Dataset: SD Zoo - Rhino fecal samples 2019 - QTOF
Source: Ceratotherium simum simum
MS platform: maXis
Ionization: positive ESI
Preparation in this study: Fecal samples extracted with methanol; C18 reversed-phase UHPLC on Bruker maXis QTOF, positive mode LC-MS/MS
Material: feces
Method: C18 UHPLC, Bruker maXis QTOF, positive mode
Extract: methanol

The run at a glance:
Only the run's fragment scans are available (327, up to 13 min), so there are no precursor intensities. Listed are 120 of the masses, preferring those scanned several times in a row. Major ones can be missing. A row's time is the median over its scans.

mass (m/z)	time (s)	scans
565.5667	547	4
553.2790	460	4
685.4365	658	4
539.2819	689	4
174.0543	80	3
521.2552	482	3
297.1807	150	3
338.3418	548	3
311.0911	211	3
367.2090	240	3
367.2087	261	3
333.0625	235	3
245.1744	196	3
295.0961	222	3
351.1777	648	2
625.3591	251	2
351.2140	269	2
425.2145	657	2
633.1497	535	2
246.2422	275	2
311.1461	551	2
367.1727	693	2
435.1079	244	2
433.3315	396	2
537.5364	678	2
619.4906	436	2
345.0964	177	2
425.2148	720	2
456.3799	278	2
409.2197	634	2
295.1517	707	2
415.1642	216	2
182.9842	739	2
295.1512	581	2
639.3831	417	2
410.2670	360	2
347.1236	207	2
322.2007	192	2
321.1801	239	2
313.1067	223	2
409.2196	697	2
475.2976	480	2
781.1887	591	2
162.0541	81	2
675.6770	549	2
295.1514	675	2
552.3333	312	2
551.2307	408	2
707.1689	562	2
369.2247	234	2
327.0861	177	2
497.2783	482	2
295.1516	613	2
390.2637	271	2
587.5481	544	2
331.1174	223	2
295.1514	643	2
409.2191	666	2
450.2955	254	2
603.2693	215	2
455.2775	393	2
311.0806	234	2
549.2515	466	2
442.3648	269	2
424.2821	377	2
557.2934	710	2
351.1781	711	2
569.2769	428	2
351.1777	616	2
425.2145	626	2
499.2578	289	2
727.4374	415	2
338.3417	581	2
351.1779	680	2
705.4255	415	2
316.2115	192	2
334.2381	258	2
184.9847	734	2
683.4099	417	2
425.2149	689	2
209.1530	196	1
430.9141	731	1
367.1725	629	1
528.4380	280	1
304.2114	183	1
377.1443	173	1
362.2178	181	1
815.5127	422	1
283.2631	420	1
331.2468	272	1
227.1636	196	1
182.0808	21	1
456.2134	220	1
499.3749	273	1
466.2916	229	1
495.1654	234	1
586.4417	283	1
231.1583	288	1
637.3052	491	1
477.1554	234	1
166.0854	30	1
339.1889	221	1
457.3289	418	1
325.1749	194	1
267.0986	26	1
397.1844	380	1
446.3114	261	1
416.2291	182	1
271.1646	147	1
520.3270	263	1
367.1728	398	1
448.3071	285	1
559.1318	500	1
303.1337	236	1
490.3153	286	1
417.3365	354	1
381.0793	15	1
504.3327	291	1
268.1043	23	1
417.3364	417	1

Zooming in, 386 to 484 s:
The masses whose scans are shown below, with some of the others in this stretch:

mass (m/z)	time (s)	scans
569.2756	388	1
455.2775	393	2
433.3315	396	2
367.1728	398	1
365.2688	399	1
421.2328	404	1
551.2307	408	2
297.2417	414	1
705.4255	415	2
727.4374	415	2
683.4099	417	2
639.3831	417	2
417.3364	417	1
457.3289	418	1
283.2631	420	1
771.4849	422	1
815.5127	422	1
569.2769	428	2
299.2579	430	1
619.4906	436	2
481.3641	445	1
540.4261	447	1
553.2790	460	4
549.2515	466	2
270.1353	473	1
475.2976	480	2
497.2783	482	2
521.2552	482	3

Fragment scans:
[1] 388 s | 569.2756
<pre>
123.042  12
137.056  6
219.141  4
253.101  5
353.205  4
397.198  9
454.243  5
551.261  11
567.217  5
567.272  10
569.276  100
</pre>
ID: [M+H]+ of C33H36N4O5; best candidate, uncertain: C=CC1C2=Cc3[nH]c(c(CCC(=O)O)c3C)C=c3[nH]c(c(C)c3CCC(=O)O)=Cc3[nH]c(c(=CO)c3C)=CC(=C1C)N2. A better scan would help confirm this.
Structure candidates for C33H36N4O5 [M+H]+, most likely first: C=CC1C2=Cc3[nH]c(c(CCC(=O)O)c3C)C=c3[nH]c(c(C)c3CCC(=O)O)=Cc3[nH]c(c(=CO)c3C)=CC(=C1C)N2 (0.60); not listed (0.40)
Peak formulas, by exact mass: m/z 551.261 C33H35N4O4+ (H2O lost); m/z 353.205 C18H29N2O5+; m/z 253.101 C20H13+; m/z 123.042 C5H5N3O+•

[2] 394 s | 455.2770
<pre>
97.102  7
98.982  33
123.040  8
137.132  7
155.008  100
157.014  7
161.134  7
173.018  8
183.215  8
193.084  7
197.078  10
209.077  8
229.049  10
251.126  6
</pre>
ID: Best ion formula, uncertain: C21H44O8P+. Class: Glycerophospholipids. A better scan would help confirm this.
Peak formulas, by exact mass: m/z 193.084 C11H13O3+; m/z 155.008 C3H8O5P+; m/z 137.132 C10H17+; m/z 98.982 H4O4P+

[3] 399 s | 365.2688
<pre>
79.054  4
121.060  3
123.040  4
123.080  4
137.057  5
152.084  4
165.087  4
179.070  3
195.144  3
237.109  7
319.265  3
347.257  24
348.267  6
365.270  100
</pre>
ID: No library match. Formula candidates: C22H37O4+, score 0.95. If right, neutral C22H36O4, [M+H]+. If C22H37O4+: fragment formulas: 347.257 C22H35O3+, 237.109 C13H17O4+, 179.070 C10H11O3+, 123.080 C8H11O+, 79.054 C6H7+. Mass differences fit H2O to 347.257.

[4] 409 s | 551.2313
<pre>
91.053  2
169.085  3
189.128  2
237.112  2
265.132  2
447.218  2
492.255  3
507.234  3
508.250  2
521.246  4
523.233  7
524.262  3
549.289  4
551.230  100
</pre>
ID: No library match. No confident formula. Mass differences fit CO to 523.233. Small ions: 91.053 C7H7+.

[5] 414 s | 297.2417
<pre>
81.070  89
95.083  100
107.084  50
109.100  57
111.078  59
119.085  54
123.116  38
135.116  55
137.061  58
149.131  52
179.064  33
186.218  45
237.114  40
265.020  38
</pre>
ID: Composition C18H33O3+; not identified further.

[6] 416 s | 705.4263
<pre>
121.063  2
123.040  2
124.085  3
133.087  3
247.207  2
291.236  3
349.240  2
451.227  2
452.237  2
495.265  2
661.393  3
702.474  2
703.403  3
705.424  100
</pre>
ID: Best ion formula, uncertain: C32H65O16+. A better scan would help confirm this.

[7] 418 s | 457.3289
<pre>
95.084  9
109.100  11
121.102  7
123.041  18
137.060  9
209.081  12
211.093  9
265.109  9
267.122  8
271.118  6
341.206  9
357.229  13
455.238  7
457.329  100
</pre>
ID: Best ion formula, uncertain: C29H45O4+. A better scan would help confirm this.

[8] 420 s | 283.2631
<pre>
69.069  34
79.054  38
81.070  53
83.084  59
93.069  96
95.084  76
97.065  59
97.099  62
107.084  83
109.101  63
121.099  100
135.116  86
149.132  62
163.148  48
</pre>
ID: Likely formula C18H34O2 ([M+H]+, ion C18H35O2+). Class: Fatty Acyls.
Peak formulas, by exact mass: m/z 149.132 C11H17+; m/z 135.116 C10H15+; m/z 121.099 C9H13+; m/z 109.101 C8H13+; m/z 107.084 C8H11+; m/z 97.065 C6H9O+; m/z 95.084 C7H11+; m/z 93.069 C7H9+; m/z 83.084 C6H11+; m/z 81.070 C6H9+; m/z 79.054 C6H7+; m/z 69.069 C5H9+

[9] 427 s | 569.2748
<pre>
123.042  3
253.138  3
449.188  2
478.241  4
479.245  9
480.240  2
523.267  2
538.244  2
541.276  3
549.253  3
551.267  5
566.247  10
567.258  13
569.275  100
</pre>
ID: Best ion formula, uncertain: C33H37N4O5+. A better scan would help confirm this.

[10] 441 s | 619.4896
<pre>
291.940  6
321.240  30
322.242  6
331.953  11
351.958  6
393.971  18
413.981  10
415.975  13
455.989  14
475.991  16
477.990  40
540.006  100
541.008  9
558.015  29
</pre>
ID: Composition C36H68NaO6+; not identified further. A better scan would help confirm this. Some main peaks are unassigned, so the spectrum may be mixed.

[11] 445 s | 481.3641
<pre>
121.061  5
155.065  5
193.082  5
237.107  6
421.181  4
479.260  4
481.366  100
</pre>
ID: Best ion formula, uncertain: C30H50NaO3+. Another ion of the same compound would help confirm this.

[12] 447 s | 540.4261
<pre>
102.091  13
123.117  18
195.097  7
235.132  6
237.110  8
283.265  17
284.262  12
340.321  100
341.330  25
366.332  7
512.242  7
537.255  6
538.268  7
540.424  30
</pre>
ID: Likely formula C31H57NO6 ([M+H]+, ion C31H58NO6+). Class: Fatty Acyls.
Structure candidates for C31H57NO6 [M+H]+, most likely first: CCCCCCCCCCCCCCCC(=O)OCCN1C(C)(C)CC(OC(=O)CCC(=O)O)CC1(C)C (in silico) (0.23); not listed (0.77)
Peak formulas, by exact mass: m/z 540.424 C31H58NO6+ (precursor); m/z 366.332 C23H44NO2+; m/z 340.321 C21H42NO2+; m/z 237.110 C13H17O4+; m/z 235.132 C14H19O3+; m/z 123.117 C9H15+; m/z 102.091 C5H12NO+

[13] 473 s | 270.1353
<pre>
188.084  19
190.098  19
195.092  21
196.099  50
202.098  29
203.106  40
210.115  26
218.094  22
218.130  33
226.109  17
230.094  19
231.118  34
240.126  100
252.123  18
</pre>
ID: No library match. Formula candidates: C13H21ClN3O+, score 0.20. Mass differences fit H2O to 252.123.

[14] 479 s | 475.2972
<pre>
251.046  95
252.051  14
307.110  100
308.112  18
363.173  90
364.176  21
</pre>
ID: Best ion formula, uncertain: C28H44O4P+. A better scan would help confirm this.

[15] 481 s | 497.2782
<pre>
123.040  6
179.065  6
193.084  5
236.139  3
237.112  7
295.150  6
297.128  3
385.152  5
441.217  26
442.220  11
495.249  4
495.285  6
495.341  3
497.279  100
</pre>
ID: [M+H]+ of C24H40N4O5S; best candidate, uncertain: Cc1c(C)c(S(=O)(=O)NC(N)=NCCCC(N)C(=O)OC(C)(C)C)c(C)c2c1OC(C)(C)CC2. A better scan would help confirm this.
Structure candidates for C24H40N4O5S [M+H]+, most likely first: Cc1c(C)c(S(=O)(=O)NC(N)=NCCCC(N)C(=O)OC(C)(C)C)c(C)c2c1OC(C)(C)CC2 (0.53); not listed (0.47)
Peak formulas, by exact mass: m/z 497.279 C24H41N4O5S+ (precursor); m/z 441.217 C20H33N4O5S+ (C4H8 lost); m/z 385.152 C16H25N4O5S+; m/z 297.128 C13H19N3O5+•; m/z 193.084 C11H13O3+; m/z 179.065 C5H11N2O5+; m/z 123.040 C2H7N2O4+

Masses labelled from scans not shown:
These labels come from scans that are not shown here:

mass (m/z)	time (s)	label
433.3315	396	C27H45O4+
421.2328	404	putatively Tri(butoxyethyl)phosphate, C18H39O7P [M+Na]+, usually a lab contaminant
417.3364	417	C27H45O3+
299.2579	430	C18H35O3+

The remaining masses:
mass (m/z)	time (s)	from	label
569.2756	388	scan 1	tentatively C=CC1C2=Cc3[nH]c(c(CCC(=O)O)c3C)C=c3[nH]c(c(C)c3CCC(=O)O)=Cc3[nH]c(c(=CO)c3C)=CC(=C1C)N2, C33H36N4O5 [M+H]+
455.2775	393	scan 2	tentatively C21H44O8P+
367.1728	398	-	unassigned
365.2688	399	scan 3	unassigned
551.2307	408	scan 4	unassigned
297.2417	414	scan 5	probably C18H33O3+
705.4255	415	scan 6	tentatively C32H65O16+
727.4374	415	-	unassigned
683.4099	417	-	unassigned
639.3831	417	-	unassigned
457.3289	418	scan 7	tentatively C29H45O4+
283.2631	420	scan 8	probably C18H34O2 [M+H]+
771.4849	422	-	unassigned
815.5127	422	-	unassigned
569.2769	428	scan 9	tentatively C33H37N4O5+
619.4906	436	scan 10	probably C36H68NaO6+ (the spectrum may be mixed)
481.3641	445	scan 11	tentatively C30H50NaO3+
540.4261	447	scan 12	probably C31H57NO6 [M+H]+
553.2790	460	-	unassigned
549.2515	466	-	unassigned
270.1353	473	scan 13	unassigned
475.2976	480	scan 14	tentatively C28H44O4P+
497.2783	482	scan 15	tentatively Cc1c(C)c(S(=O)(=O)NC(N)=NCCCC(N)C(=O)OC(C)(C)C)c(C)c2c1OC(C)(C)CC2, C24H40N4O5S [M+H]+
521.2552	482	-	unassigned